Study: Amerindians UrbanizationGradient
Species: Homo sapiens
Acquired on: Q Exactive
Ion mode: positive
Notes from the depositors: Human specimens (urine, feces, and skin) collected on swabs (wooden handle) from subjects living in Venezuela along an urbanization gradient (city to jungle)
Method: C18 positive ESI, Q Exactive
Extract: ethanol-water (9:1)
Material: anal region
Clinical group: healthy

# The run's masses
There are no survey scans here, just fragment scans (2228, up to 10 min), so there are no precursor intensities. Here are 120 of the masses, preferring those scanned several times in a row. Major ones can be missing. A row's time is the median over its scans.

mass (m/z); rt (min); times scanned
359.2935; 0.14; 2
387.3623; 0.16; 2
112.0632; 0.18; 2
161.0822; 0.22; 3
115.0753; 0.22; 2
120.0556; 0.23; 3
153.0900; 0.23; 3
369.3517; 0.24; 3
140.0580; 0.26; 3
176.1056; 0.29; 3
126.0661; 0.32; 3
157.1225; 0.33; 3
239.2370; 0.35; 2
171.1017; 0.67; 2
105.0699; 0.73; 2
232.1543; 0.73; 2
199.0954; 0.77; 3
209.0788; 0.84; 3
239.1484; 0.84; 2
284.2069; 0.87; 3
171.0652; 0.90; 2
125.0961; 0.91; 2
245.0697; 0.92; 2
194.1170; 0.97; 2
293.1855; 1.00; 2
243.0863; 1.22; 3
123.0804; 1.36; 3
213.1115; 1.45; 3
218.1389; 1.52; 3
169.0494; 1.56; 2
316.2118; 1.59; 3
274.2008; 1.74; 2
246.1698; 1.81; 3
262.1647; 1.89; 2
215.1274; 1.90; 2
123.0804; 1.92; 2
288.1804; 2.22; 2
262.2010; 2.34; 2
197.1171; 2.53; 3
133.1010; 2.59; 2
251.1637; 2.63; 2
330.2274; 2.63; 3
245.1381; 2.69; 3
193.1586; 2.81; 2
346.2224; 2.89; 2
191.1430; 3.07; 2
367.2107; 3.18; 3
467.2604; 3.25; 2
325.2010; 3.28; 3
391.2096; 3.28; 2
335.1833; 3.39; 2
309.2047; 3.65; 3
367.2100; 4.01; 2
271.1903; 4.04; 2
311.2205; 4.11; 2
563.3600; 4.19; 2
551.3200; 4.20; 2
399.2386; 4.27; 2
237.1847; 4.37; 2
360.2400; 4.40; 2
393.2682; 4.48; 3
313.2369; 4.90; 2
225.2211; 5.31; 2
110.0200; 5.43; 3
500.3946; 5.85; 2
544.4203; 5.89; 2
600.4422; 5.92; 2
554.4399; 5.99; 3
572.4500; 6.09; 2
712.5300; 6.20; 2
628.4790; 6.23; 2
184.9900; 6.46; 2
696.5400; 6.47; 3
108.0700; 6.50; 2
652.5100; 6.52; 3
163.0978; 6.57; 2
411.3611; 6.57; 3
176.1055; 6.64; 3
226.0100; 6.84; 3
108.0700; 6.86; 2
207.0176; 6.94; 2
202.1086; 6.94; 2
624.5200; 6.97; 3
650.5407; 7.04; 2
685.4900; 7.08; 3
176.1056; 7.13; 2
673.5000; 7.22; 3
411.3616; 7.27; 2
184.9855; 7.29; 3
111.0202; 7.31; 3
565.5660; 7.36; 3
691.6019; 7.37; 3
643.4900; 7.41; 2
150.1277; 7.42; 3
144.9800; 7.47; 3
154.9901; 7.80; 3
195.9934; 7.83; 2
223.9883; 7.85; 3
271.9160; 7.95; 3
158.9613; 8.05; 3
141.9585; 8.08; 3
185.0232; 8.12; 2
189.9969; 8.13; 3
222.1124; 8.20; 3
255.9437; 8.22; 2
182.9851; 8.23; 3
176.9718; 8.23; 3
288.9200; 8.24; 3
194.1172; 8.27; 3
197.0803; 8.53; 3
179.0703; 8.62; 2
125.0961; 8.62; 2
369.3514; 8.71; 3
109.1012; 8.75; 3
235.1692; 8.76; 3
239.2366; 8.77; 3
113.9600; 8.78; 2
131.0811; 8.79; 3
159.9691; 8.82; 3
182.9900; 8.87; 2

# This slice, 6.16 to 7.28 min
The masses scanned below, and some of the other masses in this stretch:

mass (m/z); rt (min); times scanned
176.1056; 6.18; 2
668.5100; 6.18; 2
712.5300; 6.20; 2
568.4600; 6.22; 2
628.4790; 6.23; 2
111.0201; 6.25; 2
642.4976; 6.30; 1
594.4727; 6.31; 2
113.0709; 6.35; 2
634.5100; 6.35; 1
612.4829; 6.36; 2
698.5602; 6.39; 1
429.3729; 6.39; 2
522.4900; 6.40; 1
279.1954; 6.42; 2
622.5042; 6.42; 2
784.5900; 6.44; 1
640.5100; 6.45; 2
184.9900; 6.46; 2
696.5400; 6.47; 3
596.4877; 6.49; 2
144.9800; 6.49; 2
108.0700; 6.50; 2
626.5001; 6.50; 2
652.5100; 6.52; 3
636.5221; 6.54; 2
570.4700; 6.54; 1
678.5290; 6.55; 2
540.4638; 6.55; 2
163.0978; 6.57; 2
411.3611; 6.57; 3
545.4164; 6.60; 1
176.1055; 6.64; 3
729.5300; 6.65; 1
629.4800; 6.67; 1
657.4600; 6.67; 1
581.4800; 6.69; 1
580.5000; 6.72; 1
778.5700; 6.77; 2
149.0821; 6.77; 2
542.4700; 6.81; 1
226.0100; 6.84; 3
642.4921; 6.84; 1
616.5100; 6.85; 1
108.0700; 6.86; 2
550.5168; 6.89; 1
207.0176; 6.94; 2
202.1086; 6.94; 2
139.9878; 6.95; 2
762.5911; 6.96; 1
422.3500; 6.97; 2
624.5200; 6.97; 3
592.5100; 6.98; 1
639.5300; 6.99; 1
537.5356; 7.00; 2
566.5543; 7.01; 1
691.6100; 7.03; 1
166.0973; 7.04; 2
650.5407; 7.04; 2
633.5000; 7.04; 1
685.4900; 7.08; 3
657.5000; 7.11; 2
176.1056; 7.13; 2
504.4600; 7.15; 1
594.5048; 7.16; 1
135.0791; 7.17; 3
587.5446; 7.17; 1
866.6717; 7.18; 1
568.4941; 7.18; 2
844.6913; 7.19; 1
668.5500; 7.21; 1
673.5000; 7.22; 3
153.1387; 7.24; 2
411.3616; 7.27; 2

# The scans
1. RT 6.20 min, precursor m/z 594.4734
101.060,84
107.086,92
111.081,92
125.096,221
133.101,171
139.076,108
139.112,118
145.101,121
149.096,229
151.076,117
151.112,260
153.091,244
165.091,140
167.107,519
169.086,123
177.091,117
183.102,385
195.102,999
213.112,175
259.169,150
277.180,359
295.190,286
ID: C35H64NO6+; most likely C35H60O6 as [M+NH4]+. No structure assigned.
Peak assignments:
101.060 = C5H9O2+
107.086 = C8H11+
111.081 = C7H11O+
139.076 = C8H11O2+
139.112 = C9H15O+
145.101 = C11H13+
149.096 = C10H13O+
151.076 = C9H11O2+
151.112 = C10H15O+
153.091 = C9H13O2+
165.091 = C10H13O2+
167.107 = C10H15O2+
169.086 = C9H13O3+
177.091 = C11H13O2+
183.102 = C10H15O3+
195.102 = C11H15O3+
213.112 = C11H17O4+
259.169 = C17H23O2+
277.180 = C17H25O3+
295.190 = C17H27O4+

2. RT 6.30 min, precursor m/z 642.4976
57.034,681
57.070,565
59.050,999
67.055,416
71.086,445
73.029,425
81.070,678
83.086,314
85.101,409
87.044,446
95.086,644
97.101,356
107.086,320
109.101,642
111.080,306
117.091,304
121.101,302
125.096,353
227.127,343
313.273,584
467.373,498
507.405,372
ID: Small ions: 111.080 C7H11O+, 109.101 C8H13+, 107.086 C8H11+, 97.101 C7H13+, 95.086 C7H11+, 87.044 C4H7O2+, 85.101 C6H13+, 83.086 C6H11+, 81.070 C6H9+, 73.029 C3H5O2+, 71.086 C5H11+, 67.055 C5H7+, 59.050 C3H7O+, 57.070 C4H9+, 57.034 C3H5O+. No formula scored well. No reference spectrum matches.

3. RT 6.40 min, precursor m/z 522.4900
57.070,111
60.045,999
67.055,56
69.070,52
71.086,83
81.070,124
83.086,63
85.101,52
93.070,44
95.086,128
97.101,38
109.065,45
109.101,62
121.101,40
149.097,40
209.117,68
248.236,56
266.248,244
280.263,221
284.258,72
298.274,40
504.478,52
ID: C33H64NO3+; most likely C33H65NO4 as [M+H-H2O]+. No structure assigned.
Peak assignments:
57.070 = C4H9+
60.045 = C2H6NO+
67.055 = C5H7+
69.070 = C5H9+
71.086 = C5H11+
81.070 = C6H9+
83.086 = C6H11+
85.101 = C6H13+
93.070 = C7H9+
95.086 = C7H11+
109.065 = C7H9O+
109.101 = C8H13+
209.117 = C12H17O3+
248.236 = C17H30N+
266.248 = C17H32NO+
280.263 = C18H34NO+
284.258 = C17H34NO2+
504.478 = C33H62NO2+ (H2O lost)

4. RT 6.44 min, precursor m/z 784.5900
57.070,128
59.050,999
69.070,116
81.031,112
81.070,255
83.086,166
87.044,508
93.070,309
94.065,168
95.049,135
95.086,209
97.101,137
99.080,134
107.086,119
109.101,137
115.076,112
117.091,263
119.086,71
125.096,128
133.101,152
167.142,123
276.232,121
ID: Small ions: 119.086 C9H11+, 115.076 C6H11O2+, 109.101 C8H13+, 107.086 C8H11+, 97.101 C7H13+, 95.086 C7H11+, 95.049 C6H7O+, 94.065 C6H8N+, 93.070 C7H9+, 87.044 C4H7O2+, 83.086 C6H11+, 81.070 C6H9+, 69.070 C5H9+, 59.050 C3H7O+, 57.070 C4H9+. No formula scored well. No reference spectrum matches.

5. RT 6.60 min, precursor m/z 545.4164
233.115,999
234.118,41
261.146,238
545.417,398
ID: Ion formula probably C32H58NaO5+. A better scan would help confirm this.
Peak assignments:
233.115 = C12H18NaO3+
261.146 = C14H22NaO3+
545.417 = precursor

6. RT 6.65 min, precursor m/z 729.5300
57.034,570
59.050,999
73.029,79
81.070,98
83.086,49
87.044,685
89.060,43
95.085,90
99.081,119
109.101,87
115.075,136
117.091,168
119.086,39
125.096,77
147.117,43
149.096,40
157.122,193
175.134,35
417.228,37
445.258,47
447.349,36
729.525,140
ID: Ion formula probably C42H74NaO8+. Another ion of the same compound would help confirm this.
Peak assignments:
57.034 = C3H5O+
59.050 = C3H7O+
73.029 = C3H5O2+
81.070 = C6H9+
83.086 = C6H11+
87.044 = C4H7O2+
95.085 = C7H11+
99.081 = C6H11O+
109.101 = C8H13+
115.075 = C6H11O2+
117.091 = C6H13O2+
147.117 = C11H15+
149.096 = C10H13O+
157.122 = C9H17O2+
445.258 = C24H38NaO6+
729.525 = precursor

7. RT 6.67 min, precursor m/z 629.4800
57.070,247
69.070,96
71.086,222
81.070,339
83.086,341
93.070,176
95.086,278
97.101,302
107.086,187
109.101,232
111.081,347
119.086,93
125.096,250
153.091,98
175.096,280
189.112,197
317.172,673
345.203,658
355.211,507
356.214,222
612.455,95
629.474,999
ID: Mass differences fit NH3 to 612.455. Small ions: 119.086 C9H11+, 111.081 C7H11O+, 109.101 C8H13+, 107.086 C8H11+, 97.101 C7H13+, 95.086 C7H11+, 93.070 C7H9+, 83.086 C6H11+, 81.070 C6H9+, 71.086 C5H11+, 69.070 C5H9+, 57.070 C4H9+. No formula scored well. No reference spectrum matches.

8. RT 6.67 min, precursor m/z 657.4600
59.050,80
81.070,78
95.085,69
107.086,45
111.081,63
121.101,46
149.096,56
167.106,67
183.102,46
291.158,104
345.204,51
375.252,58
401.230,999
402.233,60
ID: Small ions: 149.096 C10H13O+, 111.081 C7H11O+, 95.085 C7H11+, 81.070 C6H9+, 59.050 C3H7O+. Tentative formulas, best first: C35H66N2O7P+, score 0.36. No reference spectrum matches.

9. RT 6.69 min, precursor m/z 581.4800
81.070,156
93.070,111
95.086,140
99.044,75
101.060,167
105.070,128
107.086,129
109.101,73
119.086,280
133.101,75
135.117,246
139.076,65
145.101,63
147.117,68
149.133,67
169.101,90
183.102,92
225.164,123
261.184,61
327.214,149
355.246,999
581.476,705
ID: Small ions: 169.101 C13H13+, 149.133 C11H17+, 147.117 C11H15+, 145.101 C11H13+, 135.117 C10H15+, 119.086 C9H11+, 109.101 C8H13+, 107.086 C8H11+, 105.070 C8H9+, 101.060 C5H9O2+, 99.044 C5H7O2+, 95.086 C7H11+, 93.070 C7H9+, 81.070 C6H9+. No formula scored well. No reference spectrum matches.

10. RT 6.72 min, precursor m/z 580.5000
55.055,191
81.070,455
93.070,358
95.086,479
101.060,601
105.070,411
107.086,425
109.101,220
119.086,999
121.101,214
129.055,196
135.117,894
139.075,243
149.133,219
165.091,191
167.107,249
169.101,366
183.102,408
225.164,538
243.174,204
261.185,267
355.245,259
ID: Small ions: 169.101 C13H13+, 149.133 C11H17+, 135.117 C10H15+, 119.086 C9H11+, 109.101 C8H13+, 107.086 C8H11+, 105.070 C8H9+, 101.060 C5H9O2+, 95.086 C7H11+, 93.070 C7H9+, 81.070 C6H9+, 55.055 C4H7+. No formula scored well. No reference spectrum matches.

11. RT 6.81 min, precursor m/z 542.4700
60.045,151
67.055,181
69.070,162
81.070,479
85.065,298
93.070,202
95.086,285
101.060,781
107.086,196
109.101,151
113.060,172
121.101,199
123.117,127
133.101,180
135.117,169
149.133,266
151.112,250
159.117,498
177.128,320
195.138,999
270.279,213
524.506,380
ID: Small ions: 159.117 C12H15+, 149.133 C11H17+, 135.117 C10H15+, 123.117 C9H15+, 113.060 C6H9O2+, 109.101 C8H13+, 107.086 C8H11+, 101.060 C5H9O2+, 95.086 C7H11+, 93.070 C7H9+, 85.065 C5H9O+, 81.070 C6H9+, 69.070 C5H9+, 67.055 C5H7+, 60.045 C2H6NO+. Tentative formulas, best first: C32H65NO3P+, score 0.10. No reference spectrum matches.

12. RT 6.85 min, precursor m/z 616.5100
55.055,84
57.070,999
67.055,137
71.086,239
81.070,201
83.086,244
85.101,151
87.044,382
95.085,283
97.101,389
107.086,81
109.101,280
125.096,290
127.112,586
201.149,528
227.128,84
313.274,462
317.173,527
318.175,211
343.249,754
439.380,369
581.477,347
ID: Small ions: 127.112 C8H15O+, 109.101 C8H13+, 107.086 C8H11+, 97.101 C7H13+, 95.085 C7H11+, 87.044 C4H7O2+, 85.101 C6H13+, 83.086 C6H11+, 81.070 C6H9+, 71.086 C5H11+, 67.055 C5H7+, 57.070 C4H9+, 55.055 C4H7+. No formula scored well. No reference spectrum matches.

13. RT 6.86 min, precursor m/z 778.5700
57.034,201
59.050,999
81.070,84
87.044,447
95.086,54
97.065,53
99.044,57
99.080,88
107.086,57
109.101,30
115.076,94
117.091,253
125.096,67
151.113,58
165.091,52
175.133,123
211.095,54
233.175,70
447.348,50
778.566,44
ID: Small ions: 151.113 C10H15O+, 115.076 C6H11O2+, 107.086 C8H11+, 99.044 C5H7O2+, 97.065 C6H9O+, 95.086 C7H11+, 87.044 C4H7O2+, 81.070 C6H9+, 59.050 C3H7O+, 57.034 C3H5O+. No formula scored well. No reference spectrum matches.

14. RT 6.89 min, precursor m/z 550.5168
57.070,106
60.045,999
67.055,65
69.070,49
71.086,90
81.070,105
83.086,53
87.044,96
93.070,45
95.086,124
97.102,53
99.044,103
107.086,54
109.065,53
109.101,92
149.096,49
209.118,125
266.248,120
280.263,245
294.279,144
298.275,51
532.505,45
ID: C35H68NO3+; most likely C35H69NO4 as [M+H-H2O]+. No structure assigned.
Peak assignments:
57.070 = C4H9+
60.045 = C2H6NO+
67.055 = C5H7+
69.070 = C5H9+
71.086 = C5H11+
81.070 = C6H9+
83.086 = C6H11+
87.044 = C4H7O2+
93.070 = C7H9+
95.086 = C7H11+
97.102 = C7H13+
99.044 = C5H7O2+
107.086 = C8H11+
109.065 = C7H9O+
109.101 = C8H13+
149.096 = C10H13O+
209.118 = C12H17O3+
266.248 = C17H32NO+
280.263 = C18H34NO+
294.279 = C19H36NO+
298.275 = C18H36NO2+

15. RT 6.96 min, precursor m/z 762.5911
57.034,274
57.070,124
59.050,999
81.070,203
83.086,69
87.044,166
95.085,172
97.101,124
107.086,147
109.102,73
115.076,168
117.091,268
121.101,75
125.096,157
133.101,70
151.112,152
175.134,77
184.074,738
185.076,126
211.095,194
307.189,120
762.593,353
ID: Small ions: 151.112 C10H15O+, 115.076 C6H11O2+, 109.102 C8H13+, 107.086 C8H11+, 97.101 C7H13+, 95.085 C7H11+, 87.044 C4H7O2+, 83.086 C6H11+, 81.070 C6H9+, 59.050 C3H7O+, 57.070 C4H9+, 57.034 C3H5O+. No formula scored well. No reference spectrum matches.

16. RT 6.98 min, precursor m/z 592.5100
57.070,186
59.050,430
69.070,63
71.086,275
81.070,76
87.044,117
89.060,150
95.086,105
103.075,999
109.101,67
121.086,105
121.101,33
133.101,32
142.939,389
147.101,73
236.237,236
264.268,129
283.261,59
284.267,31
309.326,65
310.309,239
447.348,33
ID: Small ions: 109.101 C8H13+, 103.075 C5H11O2+, 95.086 C7H11+, 89.060 C4H9O2+, 87.044 C4H7O2+, 81.070 C6H9+, 71.086 C5H11+, 69.070 C5H9+, 59.050 C3H7O+, 57.070 C4H9+. Often a marker: 89.060 (polyethylene glycol unit); isomers are possible. No formula scored well. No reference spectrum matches.

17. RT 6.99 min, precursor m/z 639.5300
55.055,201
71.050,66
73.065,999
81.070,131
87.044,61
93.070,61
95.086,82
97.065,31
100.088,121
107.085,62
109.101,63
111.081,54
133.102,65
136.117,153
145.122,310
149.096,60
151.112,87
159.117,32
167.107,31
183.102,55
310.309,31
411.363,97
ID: Small ions: 151.112 C10H15O+, 111.081 C7H11O+, 109.101 C8H13+, 107.085 C8H11+, 95.086 C7H11+, 93.070 C7H9+, 87.044 C4H7O2+, 81.070 C6H9+, 73.065 C4H9O+, 71.050 C4H7O+, 55.055 C4H7+. Tentative formulas, best first: C37H71N2O6+, score 0.31. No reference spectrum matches.

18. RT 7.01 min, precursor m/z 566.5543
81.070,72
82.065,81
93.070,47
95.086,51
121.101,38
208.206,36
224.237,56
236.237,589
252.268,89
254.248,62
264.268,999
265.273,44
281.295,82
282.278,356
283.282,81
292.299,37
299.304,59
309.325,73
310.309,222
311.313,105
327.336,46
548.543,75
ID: Small ions: 95.086 C7H11+, 82.065 C5H8N+, 81.070 C6H9+. No formula scored well. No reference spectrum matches.

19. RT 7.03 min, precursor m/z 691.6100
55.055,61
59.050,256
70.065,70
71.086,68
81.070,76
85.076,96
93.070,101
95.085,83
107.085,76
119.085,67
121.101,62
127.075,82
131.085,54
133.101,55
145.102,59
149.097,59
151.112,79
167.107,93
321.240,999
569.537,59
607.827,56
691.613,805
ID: Small ions: 151.112 C10H15O+, 149.097 C10H13O+, 145.102 C11H13+, 131.085 C10H11+, 119.085 C9H11+, 107.085 C8H11+, 95.085 C7H11+, 93.070 C7H9+, 85.076 C4H9N2+, 81.070 C6H9+, 71.086 C5H11+, 70.065 C4H8N+, 59.050 C3H7O+, 55.055 C4H7+. No formula scored well. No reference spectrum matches.

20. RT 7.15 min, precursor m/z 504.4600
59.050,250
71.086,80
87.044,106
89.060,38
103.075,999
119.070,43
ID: Tentative formulas, best first: C29H62NO5+, score 0.54. The first would be C29H58O5 as [M+NH4]+. Under C29H62NO5+: fragment formulas: 119.070 C5H11O3+, 103.075 C5H11O2+, 87.044 C4H7O2+, 71.086 C5H11+, 59.050 C3H7O+. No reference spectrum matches.

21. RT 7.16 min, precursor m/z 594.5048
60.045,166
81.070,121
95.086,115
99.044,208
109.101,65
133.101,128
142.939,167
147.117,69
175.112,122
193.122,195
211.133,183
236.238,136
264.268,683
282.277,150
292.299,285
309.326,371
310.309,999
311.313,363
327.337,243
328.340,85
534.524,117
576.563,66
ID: Small ions: 147.117 C11H15+, 109.101 C8H13+, 95.086 C7H11+, 81.070 C6H9+, 60.045 C2H6NO+. No formula scored well. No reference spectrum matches.

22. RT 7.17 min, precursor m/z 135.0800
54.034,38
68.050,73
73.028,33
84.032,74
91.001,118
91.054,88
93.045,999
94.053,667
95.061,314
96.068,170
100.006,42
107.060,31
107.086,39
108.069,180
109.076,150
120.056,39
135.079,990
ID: Ion formula probably C9H11O+. Possibly formed in the source. Some main peaks are unassigned, so the spectrum may be mixed.

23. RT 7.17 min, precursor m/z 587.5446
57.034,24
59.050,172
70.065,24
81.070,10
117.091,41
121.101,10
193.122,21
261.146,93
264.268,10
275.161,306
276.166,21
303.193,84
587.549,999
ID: Small ions: 70.065 C4H8N+, 59.050 C3H7O+, 57.034 C3H5O+. No formula scored well. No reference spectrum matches.

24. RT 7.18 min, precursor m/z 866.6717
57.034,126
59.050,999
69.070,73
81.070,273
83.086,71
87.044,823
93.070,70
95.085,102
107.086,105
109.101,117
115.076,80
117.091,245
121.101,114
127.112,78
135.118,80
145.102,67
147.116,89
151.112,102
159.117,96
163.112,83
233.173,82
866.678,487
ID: Tentatively the lipid HexCer 42:1;O4 (C48H93NO10, [M+Na]+). Another ion of the same compound would help confirm this.
Peak assignments:
57.034 = C3H5O+
59.050 = C3H7O+
69.070 = C5H9+
81.070 = C6H9+
83.086 = C6H11+
87.044 = C4H7O2+
93.070 = C7H9+
95.085 = C7H11+
107.086 = C8H11+
109.101 = C8H13+
115.076 = C6H11O2+
117.091 = C6H13O2+
127.112 = C8H15O+
135.118 = C10H15+
145.102 = C11H13+
151.112 = C10H15O+
159.117 = C12H15+
163.112 = C11H15O+
866.678 = precursor

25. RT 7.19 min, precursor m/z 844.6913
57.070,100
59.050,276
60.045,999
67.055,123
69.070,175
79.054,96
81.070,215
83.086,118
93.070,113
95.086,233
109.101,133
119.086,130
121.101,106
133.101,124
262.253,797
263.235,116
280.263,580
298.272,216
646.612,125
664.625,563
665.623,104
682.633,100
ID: Comes out with scan 24, and together they fit one molecule, C48H93NO10, as [M+Na]+ there and [M+H]+ here. Tentatively the lipid HexCer 42:1;O4 (C48H93NO10, [M+H]+).
Peak assignments:
57.070 = C4H9+
59.050 = C3H7O+
60.045 = C2H6NO+
67.055 = C5H7+
69.070 = C5H9+
79.054 = C6H7+
81.070 = C6H9+
83.086 = C6H11+
93.070 = C7H9+
95.086 = C7H11+
109.101 = C8H13+
119.086 = C9H11+
262.253 = C18H32N+
280.263 = C18H34NO+
646.612 = C42H80NO3+
664.625 = C42H82NO4+
665.623 = C46H81O2+
682.633 = C42H84NO5+

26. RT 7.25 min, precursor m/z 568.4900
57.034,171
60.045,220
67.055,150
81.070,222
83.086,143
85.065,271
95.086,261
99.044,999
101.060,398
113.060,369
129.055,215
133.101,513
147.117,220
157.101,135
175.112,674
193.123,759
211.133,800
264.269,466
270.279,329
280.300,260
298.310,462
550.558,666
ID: Ion formula probably C34H66NO5+. A better scan would help confirm this.
Chance of each structure for C34H65NO5 [M+H]+:
CC(C)CCCCCCCCCCCC(=O)OC(CCCCCCCCCCCC(C)C)CC(=O)NCC(=O)O, p=0.26
other, p=0.74
Peak assignments:
57.034 = C3H5O+
60.045 = C2H6NO+
67.055 = C5H7+
81.070 = C6H9+
83.086 = C6H11+
85.065 = C5H9O+
95.086 = C7H11+
99.044 = C5H7O2+
101.060 = C5H9O2+
113.060 = C6H9O2+
129.055 = C6H9O3+
147.117 = C11H15+
157.101 = C12H13+
175.112 = C12H15O+
193.123 = C12H17O2+
211.133 = C12H19O3+
264.269 = C18H34N+
270.279 = C17H36NO+
280.300 = C19H38N+
298.310 = C19H40NO+

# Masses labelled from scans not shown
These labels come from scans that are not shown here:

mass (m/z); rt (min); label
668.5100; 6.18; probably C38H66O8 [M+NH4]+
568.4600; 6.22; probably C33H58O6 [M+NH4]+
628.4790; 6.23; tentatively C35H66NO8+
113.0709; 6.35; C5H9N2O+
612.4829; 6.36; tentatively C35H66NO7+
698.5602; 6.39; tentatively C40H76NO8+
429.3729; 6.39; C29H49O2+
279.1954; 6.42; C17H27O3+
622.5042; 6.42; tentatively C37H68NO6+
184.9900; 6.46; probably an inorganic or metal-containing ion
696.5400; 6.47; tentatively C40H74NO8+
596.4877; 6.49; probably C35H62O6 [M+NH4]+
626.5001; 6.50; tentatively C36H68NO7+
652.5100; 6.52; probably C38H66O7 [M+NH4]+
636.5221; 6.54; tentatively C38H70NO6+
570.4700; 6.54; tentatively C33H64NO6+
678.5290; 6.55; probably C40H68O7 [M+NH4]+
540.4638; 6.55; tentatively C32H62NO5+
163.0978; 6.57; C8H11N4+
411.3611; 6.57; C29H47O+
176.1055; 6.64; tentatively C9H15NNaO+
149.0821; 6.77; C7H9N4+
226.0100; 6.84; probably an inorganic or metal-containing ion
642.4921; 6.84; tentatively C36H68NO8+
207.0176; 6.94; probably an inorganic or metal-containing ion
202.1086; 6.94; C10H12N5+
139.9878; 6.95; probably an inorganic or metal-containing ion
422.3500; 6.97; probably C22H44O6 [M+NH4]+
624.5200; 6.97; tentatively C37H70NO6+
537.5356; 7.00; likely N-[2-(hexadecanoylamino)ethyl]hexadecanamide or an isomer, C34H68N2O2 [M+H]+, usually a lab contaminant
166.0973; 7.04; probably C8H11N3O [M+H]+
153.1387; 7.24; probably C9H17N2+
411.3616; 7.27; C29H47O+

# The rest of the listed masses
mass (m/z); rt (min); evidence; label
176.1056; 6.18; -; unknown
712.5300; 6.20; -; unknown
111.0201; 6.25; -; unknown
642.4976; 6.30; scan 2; unknown
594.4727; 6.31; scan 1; probably C35H60O6 [M+NH4]+
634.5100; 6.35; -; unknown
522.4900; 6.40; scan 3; probably C33H65NO4 [M+H-H2O]+
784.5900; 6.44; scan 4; unknown
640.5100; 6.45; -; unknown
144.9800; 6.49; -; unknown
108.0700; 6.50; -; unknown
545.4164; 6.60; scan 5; tentatively C32H58NaO5+
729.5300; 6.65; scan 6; tentatively C42H74NaO8+
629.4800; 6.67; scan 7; unknown
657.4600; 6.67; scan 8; unknown
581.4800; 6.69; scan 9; unknown
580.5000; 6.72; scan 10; unknown
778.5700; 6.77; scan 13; unknown
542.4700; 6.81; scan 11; unknown
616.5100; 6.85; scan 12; unknown
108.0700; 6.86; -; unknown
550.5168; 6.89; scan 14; probably C35H69NO4 [M+H-H2O]+
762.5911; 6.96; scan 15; unknown
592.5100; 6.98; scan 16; unknown
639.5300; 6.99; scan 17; unknown
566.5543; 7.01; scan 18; unknown
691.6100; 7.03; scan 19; unknown
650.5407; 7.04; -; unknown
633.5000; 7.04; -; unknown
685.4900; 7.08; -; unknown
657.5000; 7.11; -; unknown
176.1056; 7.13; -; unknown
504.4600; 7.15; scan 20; unknown
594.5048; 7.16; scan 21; unknown
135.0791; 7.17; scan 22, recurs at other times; tentatively C9H11O+ (the spectrum may be mixed) (perhaps background, or a peak's tail)
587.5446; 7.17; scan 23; unknown
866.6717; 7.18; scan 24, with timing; probably [M+Na]+ of the molecule that gives 844.6913 (tentatively HexCer 42:1;O4)
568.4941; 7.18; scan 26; tentatively C34H66NO5+
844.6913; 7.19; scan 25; tentatively HexCer 42:1;O4, C48H93NO10 [M+H]+
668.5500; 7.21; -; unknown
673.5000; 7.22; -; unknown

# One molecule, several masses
- At 7.19 min, 2 masses probably come from one molecule, tentatively HexCer 42:1;O4 (C48H93NO10): 844.6913 [M+H]+ and 866.6717 [M+Na]+.